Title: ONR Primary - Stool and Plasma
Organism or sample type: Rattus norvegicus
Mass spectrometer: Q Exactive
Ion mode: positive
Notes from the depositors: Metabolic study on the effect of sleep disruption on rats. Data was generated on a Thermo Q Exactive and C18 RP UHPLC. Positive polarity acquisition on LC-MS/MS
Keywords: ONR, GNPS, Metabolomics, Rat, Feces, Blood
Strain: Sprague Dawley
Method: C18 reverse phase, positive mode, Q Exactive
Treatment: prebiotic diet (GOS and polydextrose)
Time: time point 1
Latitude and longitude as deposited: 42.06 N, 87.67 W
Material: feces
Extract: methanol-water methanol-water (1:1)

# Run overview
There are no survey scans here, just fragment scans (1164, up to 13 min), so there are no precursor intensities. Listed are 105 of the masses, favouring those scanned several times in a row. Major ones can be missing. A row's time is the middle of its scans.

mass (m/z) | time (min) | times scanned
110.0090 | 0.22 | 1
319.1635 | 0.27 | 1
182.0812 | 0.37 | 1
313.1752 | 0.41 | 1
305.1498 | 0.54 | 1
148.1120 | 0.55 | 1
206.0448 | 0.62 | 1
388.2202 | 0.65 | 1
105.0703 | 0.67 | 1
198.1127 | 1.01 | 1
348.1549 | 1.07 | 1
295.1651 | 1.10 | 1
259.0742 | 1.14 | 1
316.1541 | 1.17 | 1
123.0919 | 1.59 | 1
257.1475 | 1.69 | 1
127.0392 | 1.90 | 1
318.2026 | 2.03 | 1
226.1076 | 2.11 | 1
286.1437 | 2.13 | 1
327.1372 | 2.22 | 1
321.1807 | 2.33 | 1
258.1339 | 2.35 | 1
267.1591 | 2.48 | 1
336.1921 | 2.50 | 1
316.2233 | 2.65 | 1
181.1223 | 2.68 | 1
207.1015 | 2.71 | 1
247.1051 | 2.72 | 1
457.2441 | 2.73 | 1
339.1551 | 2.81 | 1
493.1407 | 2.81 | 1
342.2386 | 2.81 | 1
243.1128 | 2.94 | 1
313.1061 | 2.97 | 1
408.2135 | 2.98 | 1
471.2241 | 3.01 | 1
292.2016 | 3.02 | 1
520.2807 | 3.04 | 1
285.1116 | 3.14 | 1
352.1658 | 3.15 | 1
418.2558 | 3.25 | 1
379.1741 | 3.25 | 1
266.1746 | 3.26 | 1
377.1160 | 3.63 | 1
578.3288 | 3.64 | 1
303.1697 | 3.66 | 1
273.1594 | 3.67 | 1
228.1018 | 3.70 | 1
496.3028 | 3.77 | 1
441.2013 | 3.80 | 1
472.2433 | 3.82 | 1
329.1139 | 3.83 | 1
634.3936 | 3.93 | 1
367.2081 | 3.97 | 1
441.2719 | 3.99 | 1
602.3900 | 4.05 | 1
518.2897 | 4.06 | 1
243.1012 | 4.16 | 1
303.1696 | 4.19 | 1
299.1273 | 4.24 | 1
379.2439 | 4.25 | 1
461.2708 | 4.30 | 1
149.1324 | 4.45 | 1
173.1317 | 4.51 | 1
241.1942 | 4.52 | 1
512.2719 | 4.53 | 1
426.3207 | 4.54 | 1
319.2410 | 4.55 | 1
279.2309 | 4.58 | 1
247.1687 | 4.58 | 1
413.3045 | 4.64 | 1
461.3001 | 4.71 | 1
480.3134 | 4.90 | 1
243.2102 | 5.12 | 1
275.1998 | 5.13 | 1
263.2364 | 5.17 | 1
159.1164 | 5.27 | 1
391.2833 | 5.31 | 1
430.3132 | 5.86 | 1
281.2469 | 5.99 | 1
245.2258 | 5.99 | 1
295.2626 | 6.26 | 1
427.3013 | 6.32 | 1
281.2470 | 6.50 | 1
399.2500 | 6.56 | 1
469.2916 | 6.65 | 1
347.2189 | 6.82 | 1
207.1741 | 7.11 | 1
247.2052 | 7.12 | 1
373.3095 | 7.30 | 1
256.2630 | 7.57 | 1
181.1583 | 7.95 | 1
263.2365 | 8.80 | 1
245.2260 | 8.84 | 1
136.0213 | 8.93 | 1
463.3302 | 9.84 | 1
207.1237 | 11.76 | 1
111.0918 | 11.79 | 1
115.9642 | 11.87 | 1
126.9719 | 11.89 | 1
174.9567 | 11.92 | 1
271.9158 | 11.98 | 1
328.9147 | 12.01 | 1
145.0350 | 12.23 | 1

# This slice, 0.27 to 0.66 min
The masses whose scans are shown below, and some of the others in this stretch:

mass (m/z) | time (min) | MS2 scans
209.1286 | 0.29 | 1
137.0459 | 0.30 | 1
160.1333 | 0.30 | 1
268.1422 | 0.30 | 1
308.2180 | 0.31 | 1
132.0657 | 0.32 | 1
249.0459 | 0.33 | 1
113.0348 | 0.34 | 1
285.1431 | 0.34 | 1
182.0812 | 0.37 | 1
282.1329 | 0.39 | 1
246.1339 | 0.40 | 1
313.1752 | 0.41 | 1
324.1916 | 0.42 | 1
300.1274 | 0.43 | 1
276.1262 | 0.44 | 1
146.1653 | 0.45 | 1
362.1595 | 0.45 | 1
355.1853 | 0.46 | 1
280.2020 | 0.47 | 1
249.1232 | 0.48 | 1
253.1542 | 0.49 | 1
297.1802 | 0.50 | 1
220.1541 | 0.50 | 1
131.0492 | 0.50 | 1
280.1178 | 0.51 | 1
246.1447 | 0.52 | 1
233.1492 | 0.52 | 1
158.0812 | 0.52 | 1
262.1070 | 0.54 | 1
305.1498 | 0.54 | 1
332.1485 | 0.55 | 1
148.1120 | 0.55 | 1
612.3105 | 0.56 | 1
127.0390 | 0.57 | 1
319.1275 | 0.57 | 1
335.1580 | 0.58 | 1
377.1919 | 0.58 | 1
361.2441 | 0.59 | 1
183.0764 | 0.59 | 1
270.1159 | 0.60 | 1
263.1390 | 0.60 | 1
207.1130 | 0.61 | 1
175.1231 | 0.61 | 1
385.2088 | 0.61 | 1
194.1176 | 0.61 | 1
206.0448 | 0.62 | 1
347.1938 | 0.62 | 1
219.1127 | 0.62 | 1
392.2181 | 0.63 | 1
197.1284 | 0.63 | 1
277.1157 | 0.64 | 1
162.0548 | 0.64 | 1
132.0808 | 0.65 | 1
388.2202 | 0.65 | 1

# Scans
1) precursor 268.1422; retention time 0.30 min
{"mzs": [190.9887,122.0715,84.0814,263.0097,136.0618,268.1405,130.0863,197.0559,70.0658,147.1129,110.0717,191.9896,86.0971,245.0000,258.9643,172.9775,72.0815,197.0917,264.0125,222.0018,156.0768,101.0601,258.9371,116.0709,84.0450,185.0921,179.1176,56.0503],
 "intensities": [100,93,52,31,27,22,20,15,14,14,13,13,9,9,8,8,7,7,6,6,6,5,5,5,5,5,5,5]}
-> Small ions: 156.0768 C6H10N3O2+, 147.1129 C6H15N2O2+, 136.0618 C5H6N5+, 130.0863 C6H12NO2+, 122.0715 C6H8N3+, 116.0709 C5H10NO2+, 110.0717 C5H8N3+, 101.0601 C5H9O2+, 86.0971 C5H12N+, 84.0814 C5H10N+, 84.0450 C4H6NO+, 72.0815 C4H10N+, 70.0658 C4H8N+.

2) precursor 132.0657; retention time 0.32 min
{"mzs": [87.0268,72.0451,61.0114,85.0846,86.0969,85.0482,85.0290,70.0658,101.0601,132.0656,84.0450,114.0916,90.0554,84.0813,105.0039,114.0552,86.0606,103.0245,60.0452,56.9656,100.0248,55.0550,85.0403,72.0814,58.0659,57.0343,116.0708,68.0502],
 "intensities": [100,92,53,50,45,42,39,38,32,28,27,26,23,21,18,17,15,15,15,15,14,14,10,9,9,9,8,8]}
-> Tentative composition C5H10NO3+. This spectrum alone may not be enough to confirm it.

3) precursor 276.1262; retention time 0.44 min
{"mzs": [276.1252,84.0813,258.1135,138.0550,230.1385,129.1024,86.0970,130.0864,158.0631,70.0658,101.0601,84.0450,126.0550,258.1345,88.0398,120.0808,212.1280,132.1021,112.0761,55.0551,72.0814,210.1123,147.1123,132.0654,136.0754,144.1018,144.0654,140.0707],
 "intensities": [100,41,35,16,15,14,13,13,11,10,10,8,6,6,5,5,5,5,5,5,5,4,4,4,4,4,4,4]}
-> Small ions: 144.1018 C7H14NO2+, 144.0654 C6H10NO3+, 140.0707 C7H10NO2+, 132.1021 C6H14NO2+, 132.0654 C5H10NO3+, 130.0864 C6H12NO2+, 126.0550 C6H8NO2+, 120.0808 C8H10N+, 112.0761 C6H10NO+, 101.0601 C5H9O2+, 88.0398 C3H6NO2+, 86.0970 C5H12N+, 84.0813 C5H10N+, 84.0450 C4H6NO+, 72.0814 C4H10N+, 70.0658 C4H8N+.

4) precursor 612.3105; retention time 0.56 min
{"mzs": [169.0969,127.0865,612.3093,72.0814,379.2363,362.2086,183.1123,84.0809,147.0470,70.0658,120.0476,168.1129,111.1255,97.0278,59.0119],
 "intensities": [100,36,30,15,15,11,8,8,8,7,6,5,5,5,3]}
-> Small ions: 168.1129 C8H14N3O+, 127.0865 C6H11N2O+, 84.0809 C5H10N+, 72.0814 C4H10N+, 70.0658 C4H8N+.

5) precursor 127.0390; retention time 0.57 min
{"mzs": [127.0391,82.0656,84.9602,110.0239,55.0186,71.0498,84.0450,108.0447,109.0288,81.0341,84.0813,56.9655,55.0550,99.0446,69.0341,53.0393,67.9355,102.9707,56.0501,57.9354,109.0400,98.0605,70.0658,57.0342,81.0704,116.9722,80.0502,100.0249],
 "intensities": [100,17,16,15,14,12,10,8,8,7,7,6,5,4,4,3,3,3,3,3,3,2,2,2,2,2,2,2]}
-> Neutral losses: H2O to 109.0288, CO to 99.0446, CH2O2 to 81.0341, C2H2O3 to 53.0393. Small ions: 109.0288 C6H5O2+, 99.0446 C5H7O2+, 81.0341 C5H5O+, 71.0498 C4H7O+, 69.0341 C4H5O+.

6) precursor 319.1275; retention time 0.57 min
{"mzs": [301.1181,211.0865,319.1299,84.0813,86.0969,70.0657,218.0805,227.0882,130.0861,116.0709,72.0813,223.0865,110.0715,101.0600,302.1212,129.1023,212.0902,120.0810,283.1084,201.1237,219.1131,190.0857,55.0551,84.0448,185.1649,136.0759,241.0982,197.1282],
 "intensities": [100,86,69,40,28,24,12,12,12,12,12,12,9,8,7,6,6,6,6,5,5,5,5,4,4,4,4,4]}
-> Ion C16H19N2O5+, likely [M+H]+ of C16H18N2O5; structure open.
Peaks:
  55.0551 C4H7+
  70.0657 C4H8N+
  72.0813 C4H10N+
  84.0448 C4H6NO+
  84.0813 C5H10N+
  86.0969 C5H12N+
  101.0600 C5H9O2+
  116.0709 C5H10NO2+
  120.0810 C8H10N+ loss of C8H9NO5
  129.1023 C6H13N2O+ loss of C10H6O4
  130.0861 C6H12NO2+ loss of C10H7NO3
  136.0759 C8H10NO+ loss of C8H9NO4
  190.0857 C11H12NO2+ loss of C5H7NO3
  211.0865 C13H11N2O+ loss of C3H8O4
  218.0805 C12H12NO3+ loss of C4H7NO2
  219.1131 C12H15N2O2+ loss of C4H4O3
  223.0865 C14H11N2O+
  283.1084 C16H15N2O3+ loss of 2 H2O
  301.1181 C16H17N2O4+ loss of H2O
  319.1299 precursor
Structure candidates for C16H18N2O5 [M+H]+, most likely first:
  1-(9H-pyrido[3,4-b]indol-1-yl)pentane-1,2,3,4,5-pentol, OCC(O)C(O)C(O)C(O)c1nccc2c1[nH]c1ccccc12 (in silico) 11%
  OCc1cc2c([nH]c3ccccc32)c(C(O)C(O)C(O)CO)n1 6%
  1-(1H-perimidin-2-yl)pentane-1,2,3,4,5-pentol, OCC(O)C(O)C(O)C(O)C1=Nc2cccc3cccc(c23)N1 4%
  something else 79%

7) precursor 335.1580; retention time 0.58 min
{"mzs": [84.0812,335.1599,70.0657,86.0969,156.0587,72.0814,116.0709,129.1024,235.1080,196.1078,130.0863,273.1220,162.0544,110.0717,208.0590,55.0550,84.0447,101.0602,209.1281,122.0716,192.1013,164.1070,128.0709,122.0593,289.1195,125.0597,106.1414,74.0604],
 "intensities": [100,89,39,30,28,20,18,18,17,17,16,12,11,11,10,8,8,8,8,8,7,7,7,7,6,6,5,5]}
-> Small ions: 164.1070 C10H14NO+, 130.0863 C6H12NO2+, 129.1024 C6H13N2O+, 128.0709 C6H10NO2+, 125.0597 C7H9O2+, 122.0716 C6H8N3+, 116.0709 C5H10NO2+, 110.0717 C5H8N3+, 101.0602 C5H9O2+, 86.0969 C5H12N+, 84.0812 C5H10N+, 84.0447 C4H6NO+, 74.0604 C3H8NO+, 72.0814 C4H10N+, 70.0657 C4H8N+.

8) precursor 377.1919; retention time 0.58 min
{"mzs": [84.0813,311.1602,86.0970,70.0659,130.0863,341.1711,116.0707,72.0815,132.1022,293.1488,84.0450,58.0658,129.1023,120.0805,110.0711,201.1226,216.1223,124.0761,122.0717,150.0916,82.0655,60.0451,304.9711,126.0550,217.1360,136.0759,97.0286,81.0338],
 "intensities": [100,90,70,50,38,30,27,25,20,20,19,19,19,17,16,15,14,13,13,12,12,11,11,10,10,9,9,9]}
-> Candidate ion formulas, none certain: C16H29N2O8+, score 0.11. Neutral losses: 2 H2O to 341.1711. Small ions: 150.0916 C9H12NO+, 136.0759 C8H10NO+, 132.1022 C6H14NO2+, 130.0863 C6H12NO2+, 129.1023 C6H13N2O+, 126.0550 C6H8NO2+, 124.0761 C7H10NO+, 122.0717 C6H8N3+, 120.0805 C8H10N+, 116.0707 C5H10NO2+, 110.0711 C5H8N3+, 97.0286 C5H5O2+, 86.0970 C5H12N+, 84.0813 C5H10N+, 84.0450 C4H6NO+, 82.0655 C5H8N+, 81.0338 C5H5O+, 72.0815 C4H10N+, 60.0451 C2H6NO+, 58.0658 C3H8N+.

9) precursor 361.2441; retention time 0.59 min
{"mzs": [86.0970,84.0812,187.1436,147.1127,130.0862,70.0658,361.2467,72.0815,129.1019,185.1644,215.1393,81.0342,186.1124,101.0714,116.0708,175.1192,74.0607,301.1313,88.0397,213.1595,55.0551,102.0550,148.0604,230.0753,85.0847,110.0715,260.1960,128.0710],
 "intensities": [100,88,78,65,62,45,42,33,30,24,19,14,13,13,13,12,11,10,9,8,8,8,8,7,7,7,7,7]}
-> Tentatively threonylisoleucyllysine, CCC(C)C(NC(=O)C(N)C(C)O)C(=O)NC(CCCCN)C(=O)O or a related isomer (C16H32N4O5, [M+H]+). Class: Polypeptides.
Peaks:
  55.0551 C4H7+
  70.0658 C4H8N+
  72.0815 C4H10N+
  74.0607 C3H8NO+
  81.0342 C5H5O+
  84.0812 C5H10N+
  86.0970 C5H12N+
  88.0397 C3H6NO2+
  101.0714 C4H9N2O+
  102.0550 C4H8NO2+
  110.0715 C5H8N3+
  116.0708 C5H10NO2+
  128.0710 C6H10NO2+
  129.1019 C6H13N2O+
  130.0862 C6H12NO2+
  147.1127 C6H15N2O2+
  148.0604 C5H10NO4+
  175.1192 C6H15N4O2+ loss of C10H18O3
  185.1644 C10H21N2O+ loss of C6H12N2O4
  186.1124 C9H16NO3+ loss of C7H17N3O2
  187.1436 C9H19N2O2+ loss of C7H14N2O3
  213.1595 C11H21N2O2+ loss of C5H12N2O3
  215.1393 C10H19N2O3+ loss of C6H14N2O2
  361.2467 precursor
Structure candidates for C16H32N4O5 [M+H]+, most likely first:
  threonylisoleucyllysine, CCC(C)C(NC(=O)C(N)C(C)O)C(=O)NC(CCCCN)C(=O)O 11%
  threonylleucyllysine, CC(C)CC(NC(=O)C(N)C(C)O)C(=O)NC(CCCCN)C(=O)O 9%
  something else 80%

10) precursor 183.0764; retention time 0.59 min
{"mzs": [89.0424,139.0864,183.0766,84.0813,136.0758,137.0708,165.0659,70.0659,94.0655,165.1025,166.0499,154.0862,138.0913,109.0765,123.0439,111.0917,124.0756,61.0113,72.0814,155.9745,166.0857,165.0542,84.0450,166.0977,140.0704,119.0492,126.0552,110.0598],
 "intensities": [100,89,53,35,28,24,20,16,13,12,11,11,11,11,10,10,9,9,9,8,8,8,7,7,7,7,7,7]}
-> Ion formula C8H11N2O3+; adduct and structure open.
Peaks:
  70.0659 C4H8N+ loss of C4H3NO3
  84.0450 C4H6NO+ loss of C4H5NO2
  84.0813 C5H10N+ loss of C3HNO3
  94.0655 C6H8N+ loss of C2H3NO3
  109.0765 C6H9N2+ loss of C2H2O3
  110.0598 C6H8NO+ loss of C2H3NO2
  111.0917 C6H11N2+ loss of C2O3
  123.0439 C7H7O2+ loss of CH4N2O
  124.0756 C7H10NO+ loss of CHNO2
  126.0552 C6H8NO2+ loss of C2H3NO
  137.0708 C7H9N2O+ loss of CH2O2
  139.0864 C7H11N2O+ loss of CO2
  140.0704 C7H10NO2+ loss of HNCO
  165.0659 C8H9N2O2+ loss of H2O
  166.0499 C8H8NO3+ loss of NH3
  183.0766 precursor

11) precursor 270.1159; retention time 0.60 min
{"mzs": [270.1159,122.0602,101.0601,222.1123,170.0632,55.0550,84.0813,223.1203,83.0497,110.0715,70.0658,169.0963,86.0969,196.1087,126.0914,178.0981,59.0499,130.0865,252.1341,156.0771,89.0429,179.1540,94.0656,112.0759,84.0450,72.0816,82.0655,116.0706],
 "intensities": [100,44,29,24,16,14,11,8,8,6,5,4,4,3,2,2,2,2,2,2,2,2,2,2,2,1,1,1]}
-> Candidate ion formulas, none certain: C13H20NO3S+, score 0.50. The first would be C13H19NO3S as [M+H]+. Under C13H20NO3S+: peaks explained: 222.1123 C12H16NO3+, 170.0632 C8H12NOS+, 130.0865 C6H12NO2+, 126.0914 C7H12NO+, 122.0602 C7H8NO+, 101.0601 C5H9O2+, 94.0656 C6H8N+, 89.0429 C4H9S+, 86.0969 C5H12N+, 84.0813 C5H10N+, 83.0497 C5H7O+, 70.0658 C4H8N+, 59.0499 C3H7O+, 55.0550 C4H7+. Neutral losses: CH4S to 222.1123.

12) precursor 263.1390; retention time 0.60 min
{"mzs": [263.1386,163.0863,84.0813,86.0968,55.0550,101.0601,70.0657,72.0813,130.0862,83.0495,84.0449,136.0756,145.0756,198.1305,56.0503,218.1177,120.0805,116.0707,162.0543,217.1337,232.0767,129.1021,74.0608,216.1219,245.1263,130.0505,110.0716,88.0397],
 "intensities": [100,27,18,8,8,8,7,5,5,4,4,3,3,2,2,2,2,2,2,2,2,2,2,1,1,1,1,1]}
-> Ion formula C14H19N2O3+; adduct and structure open. This scan alone may not settle the call.
Peaks:
  55.0550 C4H7+
  56.0503 C3H6N+
  70.0657 C4H8N+ loss of C10H11NO3
  72.0813 C4H10N+ loss of C10H9NO3
  74.0608 C3H8NO+ loss of C11H11NO2
  83.0495 C5H7O+ loss of C9H12N2O2
  84.0449 C4H6NO+ loss of C10H13NO2
  84.0813 C5H10N+ loss of C9H9NO3
  86.0968 C5H12N+ loss of C9H7NO3
  88.0397 C3H6NO2+ loss of C11H13NO
  101.0601 C5H9O2+ loss of C9H10N2O
  116.0707 C5H10NO2+ loss of C9H9NO
  120.0805 C8H10N+ loss of C6H9NO3
  129.1021 C6H13N2O+ loss of C8H6O2
  130.0505 C5H8NO3+ loss of C9H11N
  130.0862 C6H12NO2+ loss of C8H7NO
  136.0756 C8H10NO+ loss of C6H9NO2
  145.0756 C9H9N2+ loss of C5H10O3
  162.0543 C9H8NO2+ loss of C5H11NO
  163.0863 C9H11N2O+ loss of C5H8O2
  217.1337 C13H17N2O+ loss of CH2O2
  218.1177 C13H16NO2+ loss of CH3NO
  263.1386 precursor

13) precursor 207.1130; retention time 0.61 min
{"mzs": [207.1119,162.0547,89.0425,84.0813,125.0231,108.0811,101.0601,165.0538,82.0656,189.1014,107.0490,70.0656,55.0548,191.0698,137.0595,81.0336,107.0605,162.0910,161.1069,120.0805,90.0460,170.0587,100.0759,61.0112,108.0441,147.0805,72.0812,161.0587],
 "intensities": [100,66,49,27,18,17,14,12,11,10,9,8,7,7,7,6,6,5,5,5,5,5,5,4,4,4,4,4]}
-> Tentative composition C11H15N2O2+. This scan alone may not settle the call.
Peaks:
  55.0548 C4H7+ loss of C7H8N2O2
  70.0656 C4H8N+ loss of C7H7NO2
  72.0812 C4H10N+ loss of C7H5NO2
  81.0336 C5H5O+ loss of C6H10N2O
  82.0656 C5H8N+ loss of C6H7NO2
  84.0813 C5H10N+ loss of C6H5NO2
  100.0759 C5H10NO+ loss of C6H5NO
  101.0601 C5H9O2+ loss of C6H6N2
  107.0490 C7H7O+ loss of C4H8N2O
  107.0605 C6H7N2+ loss of C5H8O2
  108.0441 C6H6NO+ loss of C5H9NO
  108.0811 C7H10N+ loss of C4H5NO2
  120.0805 C8H10N+ loss of C3H5NO2
  137.0595 C8H9O2+ loss of C3H6N2
  147.0805 C10H11O+ loss of CH4N2O
  161.1069 C10H13N2+ loss of CH2O2
  162.0547 C9H8NO2+ loss of C2H7N
  162.0910 C10H12NO+ loss of CH3NO
  207.1119 precursor

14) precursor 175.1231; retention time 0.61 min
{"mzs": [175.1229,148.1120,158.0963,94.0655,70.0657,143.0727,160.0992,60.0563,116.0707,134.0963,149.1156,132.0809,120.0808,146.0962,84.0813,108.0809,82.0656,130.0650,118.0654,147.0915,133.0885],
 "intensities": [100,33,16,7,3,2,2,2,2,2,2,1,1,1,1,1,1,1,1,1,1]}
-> Ion formula C11H15N2+; adduct and structure open.
Peaks:
  70.0657 C4H8N+ loss of C7H7N
  94.0655 C6H8N+ loss of C5H7N
  120.0808 C8H10N+ loss of C3H5N
  132.0809 C9H10N+ loss of C2H5N
  134.0963 C9H12N+ loss of C2H3N
  146.0962 C10H12N+ loss of CH3N
  148.1120 C10H14N+ loss of HCN
  158.0963 C11H12N+ loss of NH3
  175.1229 precursor

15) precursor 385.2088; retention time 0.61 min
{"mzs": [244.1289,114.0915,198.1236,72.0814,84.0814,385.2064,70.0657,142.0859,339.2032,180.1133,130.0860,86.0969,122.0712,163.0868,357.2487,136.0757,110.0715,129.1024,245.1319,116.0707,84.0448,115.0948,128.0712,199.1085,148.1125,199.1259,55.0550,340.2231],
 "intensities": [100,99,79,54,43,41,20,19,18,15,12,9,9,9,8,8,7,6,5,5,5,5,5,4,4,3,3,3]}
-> Candidate ion formulas, none certain: C17H29N4O6+, score 0.15. Small ions: 136.0757 C8H10NO+, 129.1024 C6H13N2O+, 122.0712 C6H8N3+, 116.0707 C5H10NO2+, 114.0915 C6H12NO+, 110.0715 C5H8N3+, 86.0969 C5H12N+, 84.0814 C5H10N+, 72.0814 C4H10N+, 70.0657 C4H8N+.

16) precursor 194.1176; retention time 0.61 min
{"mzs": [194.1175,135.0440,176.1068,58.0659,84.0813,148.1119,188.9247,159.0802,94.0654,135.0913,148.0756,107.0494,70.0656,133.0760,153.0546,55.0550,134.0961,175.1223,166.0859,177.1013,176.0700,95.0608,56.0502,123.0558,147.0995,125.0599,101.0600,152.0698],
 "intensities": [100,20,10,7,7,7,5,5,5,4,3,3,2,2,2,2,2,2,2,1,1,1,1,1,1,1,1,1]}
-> Ion formula C11H16NO2+; adduct and structure open.
Peaks:
  55.0550 C4H7+ loss of C7H9NO2
  56.0502 C3H6N+ loss of C8H10O2
  58.0659 C3H8N+ loss of C8H8O2
  70.0656 C4H8N+ loss of C7H8O2
  84.0813 C5H10N+ loss of C6H6O2
  94.0654 C6H8N+ loss of C5H8O2
  101.0600 C5H9O2+ loss of C6H7N
  107.0494 C7H7O+ loss of C4H9NO
  125.0599 C7H9O2+ loss of C4H7N
  134.0961 C9H12N+ loss of C2H4O2
  135.0440 C8H7O2+ loss of C3H9N
  148.0756 C9H10NO+ loss of C2H6O
  148.1119 C10H14N+ loss of CH2O2
  159.0802 C11H11O+ loss of H2O + NH3
  166.0859 C9H12NO2+ loss of C2H4
  176.1068 C11H14NO+ loss of H2O
  194.1175 precursor

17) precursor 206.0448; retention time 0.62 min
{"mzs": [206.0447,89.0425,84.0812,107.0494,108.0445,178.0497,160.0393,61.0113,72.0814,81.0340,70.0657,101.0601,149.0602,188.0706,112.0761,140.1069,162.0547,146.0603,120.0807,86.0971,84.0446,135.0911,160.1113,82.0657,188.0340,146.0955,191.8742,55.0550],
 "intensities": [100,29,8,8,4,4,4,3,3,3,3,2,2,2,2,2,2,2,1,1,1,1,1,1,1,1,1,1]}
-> Tentative composition C10H8NO4+. This scan alone may not settle the call.

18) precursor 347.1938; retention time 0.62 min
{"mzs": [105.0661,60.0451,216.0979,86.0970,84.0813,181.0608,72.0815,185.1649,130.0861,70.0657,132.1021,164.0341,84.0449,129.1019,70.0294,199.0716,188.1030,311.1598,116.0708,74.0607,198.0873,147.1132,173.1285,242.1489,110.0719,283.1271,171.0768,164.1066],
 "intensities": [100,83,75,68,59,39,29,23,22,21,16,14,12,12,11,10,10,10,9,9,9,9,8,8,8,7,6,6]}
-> Tentatively Ser-Gln-Ile, CCC(C)C(NC(=O)C(CCC(N)=O)NC(=O)C(N)CO)C(=O)O or a related isomer (C14H26N4O6, [M+H]+). Class: Carboxylic acids and derivatives.
Peaks:
  60.0451 C2H6NO+
  70.0294 C3H4NO+
  70.0657 C4H8N+
  72.0815 C4H10N+
  74.0607 C3H8NO+
  84.0449 C4H6NO+
  84.0813 C5H10N+
  86.0970 C5H12N+
  105.0661 C3H9N2O2+
  110.0719 C5H8N3+
  116.0708 C5H10NO2+
  129.1019 C6H13N2O+
  130.0861 C6H12NO2+
  132.1021 C6H14NO2+
  147.1132 C6H15N2O2+
  164.0341 C8H6NO3+
  164.1066 C10H14NO+ loss of C4H13N3O5
  171.0768 C7H11N2O3+ loss of C7H16N2O3
  173.1285 C8H17N2O2+ loss of C6H10N2O4
  181.0608 C8H9N2O3+
  185.1649 C10H21N2O+ loss of C4H6N2O5
  188.1030 C7H14N3O3+ loss of C7H13NO3
  198.0873 C8H12N3O3+ loss of C6H15NO3
  199.0716 C8H11N2O4+ loss of C6H16N2O2
  216.0979 C8H14N3O4+ loss of C6H13NO2
Structure candidates for C14H26N4O6 [M+H]+, most likely first:
  Ser-Gln-Ile, CCC(C)C(NC(=O)C(CCC(N)=O)NC(=O)C(N)CO)C(=O)O 13%
  Ser-Gln-Leu, CC(C)CC(NC(=O)C(CCC(N)=O)NC(=O)C(N)CO)C(=O)O 10%
  something else 77%

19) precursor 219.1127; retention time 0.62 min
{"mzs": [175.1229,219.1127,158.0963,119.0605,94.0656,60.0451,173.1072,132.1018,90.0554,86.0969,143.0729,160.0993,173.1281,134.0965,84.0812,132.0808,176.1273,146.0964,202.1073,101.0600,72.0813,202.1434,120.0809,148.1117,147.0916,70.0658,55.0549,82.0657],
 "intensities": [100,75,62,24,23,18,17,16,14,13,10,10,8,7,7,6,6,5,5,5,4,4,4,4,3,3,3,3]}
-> Ion C12H15N2O2+, likely [M+H]+ of C12H14N2O2; structure open.
Peaks:
  60.0451 C2H6NO+ loss of C10H9NO
  72.0813 C4H10N+ loss of C8H5NO2
  84.0812 C5H10N+ loss of C7H5NO2
  90.0554 C3H8NO2+ loss of C9H7N
  94.0656 C6H8N+ loss of C6H7NO2
  101.0600 C5H9O2+ loss of C7H6N2
  119.0605 C7H7N2+ loss of C5H8O2
  132.0808 C9H10N+ loss of C3H5NO2
  134.0965 C9H12N+ loss of C3H3NO2
  146.0964 C10H12N+ loss of C2H3NO2
  158.0963 C11H12N+ loss of CH3NO2
  173.1072 C11H13N2+ loss of CH2O2
  175.1229 C11H15N2+ loss of CO2
  219.1127 precursor

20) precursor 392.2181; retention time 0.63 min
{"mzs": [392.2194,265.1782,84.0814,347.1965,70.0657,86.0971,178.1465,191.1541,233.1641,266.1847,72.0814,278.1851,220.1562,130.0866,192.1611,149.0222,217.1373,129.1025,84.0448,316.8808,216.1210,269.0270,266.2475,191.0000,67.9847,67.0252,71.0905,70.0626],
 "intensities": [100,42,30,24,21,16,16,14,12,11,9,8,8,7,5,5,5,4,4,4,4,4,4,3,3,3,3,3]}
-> Neutral losses: CH3NO to 347.1965. Small ions: 130.0866 C6H12NO2+, 129.1025 C6H13N2O+, 86.0971 C5H12N+, 84.0814 C5H10N+, 84.0448 C4H6NO+, 72.0814 C4H10N+, 70.0657 C4H8N+.

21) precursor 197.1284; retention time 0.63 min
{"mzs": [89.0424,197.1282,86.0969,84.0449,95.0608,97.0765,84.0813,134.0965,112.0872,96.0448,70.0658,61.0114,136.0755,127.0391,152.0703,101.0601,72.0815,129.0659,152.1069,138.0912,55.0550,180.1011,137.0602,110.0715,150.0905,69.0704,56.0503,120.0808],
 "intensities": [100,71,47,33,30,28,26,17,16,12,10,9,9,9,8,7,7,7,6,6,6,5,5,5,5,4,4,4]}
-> Tentative composition C10H17N2O2+.
Peaks:
  55.0550 C4H7+ loss of C6H10N2O2
  69.0704 C5H9+ loss of C5H8N2O2
  70.0658 C4H8N+ loss of C6H9NO2
  72.0815 C4H10N+ loss of C6H7NO2
  84.0449 C4H6NO+ loss of C6H11NO
  84.0813 C5H10N+ loss of C5H7NO2
  86.0969 C5H12N+ loss of C5H5NO2
  95.0608 C5H7N2+ loss of C5H10O2
  96.0448 C5H6NO+ loss of C5H11NO
  97.0765 C5H9N2+ loss of C5H8O2
  101.0601 C5H9O2+ loss of C5H8N2
  129.0659 C5H9N2O2+ loss of C5H8
  134.0965 C9H12N+ loss of CH5NO2
  136.0755 C8H10NO+ loss of C2H7NO
  137.0602 C8H9O2+ loss of C2H8N2
  138.0912 C8H12NO+ loss of C2H5NO
  152.0703 C8H10NO2+ loss of C2H7N
  152.1069 C9H14NO+ loss of CH3NO
  197.1282 precursor

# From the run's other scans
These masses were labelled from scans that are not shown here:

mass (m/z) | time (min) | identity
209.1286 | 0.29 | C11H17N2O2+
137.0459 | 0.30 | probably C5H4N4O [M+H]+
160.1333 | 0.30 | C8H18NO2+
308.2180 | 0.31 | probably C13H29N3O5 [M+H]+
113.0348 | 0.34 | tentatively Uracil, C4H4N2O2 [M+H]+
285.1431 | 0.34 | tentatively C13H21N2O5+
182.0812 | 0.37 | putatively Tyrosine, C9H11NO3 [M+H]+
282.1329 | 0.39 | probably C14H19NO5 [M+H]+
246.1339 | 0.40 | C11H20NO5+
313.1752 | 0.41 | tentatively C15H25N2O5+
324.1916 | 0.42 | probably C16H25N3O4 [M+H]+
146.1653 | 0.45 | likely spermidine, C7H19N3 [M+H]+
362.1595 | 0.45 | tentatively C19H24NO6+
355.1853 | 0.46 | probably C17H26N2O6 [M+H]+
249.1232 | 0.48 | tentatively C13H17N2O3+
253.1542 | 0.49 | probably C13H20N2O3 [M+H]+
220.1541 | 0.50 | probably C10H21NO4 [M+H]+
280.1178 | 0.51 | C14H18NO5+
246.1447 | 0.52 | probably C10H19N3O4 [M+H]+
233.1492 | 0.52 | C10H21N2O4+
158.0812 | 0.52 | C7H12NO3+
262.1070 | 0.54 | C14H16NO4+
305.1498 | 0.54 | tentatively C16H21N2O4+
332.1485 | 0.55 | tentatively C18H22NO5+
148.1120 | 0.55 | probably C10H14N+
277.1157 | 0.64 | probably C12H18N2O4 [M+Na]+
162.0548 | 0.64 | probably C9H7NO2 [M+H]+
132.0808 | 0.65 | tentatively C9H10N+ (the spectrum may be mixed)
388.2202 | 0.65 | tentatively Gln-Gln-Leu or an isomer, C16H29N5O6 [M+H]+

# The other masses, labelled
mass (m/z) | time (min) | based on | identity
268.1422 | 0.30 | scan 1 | unknown
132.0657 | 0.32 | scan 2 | tentatively C5H10NO3+
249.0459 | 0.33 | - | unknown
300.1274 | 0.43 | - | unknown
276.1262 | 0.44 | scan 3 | unknown
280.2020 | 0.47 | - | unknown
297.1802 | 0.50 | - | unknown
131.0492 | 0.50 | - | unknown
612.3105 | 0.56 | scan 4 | unknown
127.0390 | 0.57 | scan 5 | unknown
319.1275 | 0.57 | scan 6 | probably C16H18N2O5 [M+H]+
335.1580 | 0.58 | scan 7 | unknown
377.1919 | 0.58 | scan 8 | unknown
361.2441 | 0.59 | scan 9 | tentatively threonylisoleucyllysine or an isomer, C16H32N4O5 [M+H]+
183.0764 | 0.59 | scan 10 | C8H11N2O3+
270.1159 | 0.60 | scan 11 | unknown
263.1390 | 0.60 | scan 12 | probably C14H19N2O3+
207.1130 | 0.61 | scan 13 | tentatively C11H15N2O2+
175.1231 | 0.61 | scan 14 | C11H15N2+
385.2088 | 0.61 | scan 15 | unknown
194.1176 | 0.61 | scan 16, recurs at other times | C11H16NO2+ (perhaps background, or a peak's tail)
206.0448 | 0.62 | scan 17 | tentatively C10H8NO4+
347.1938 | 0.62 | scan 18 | tentatively Ser-Gln-Ile or an isomer, C14H26N4O6 [M+H]+
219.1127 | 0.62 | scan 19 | probably C12H14N2O2 [M+H]+
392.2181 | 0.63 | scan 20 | unknown
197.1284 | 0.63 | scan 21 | tentatively C10H17N2O2+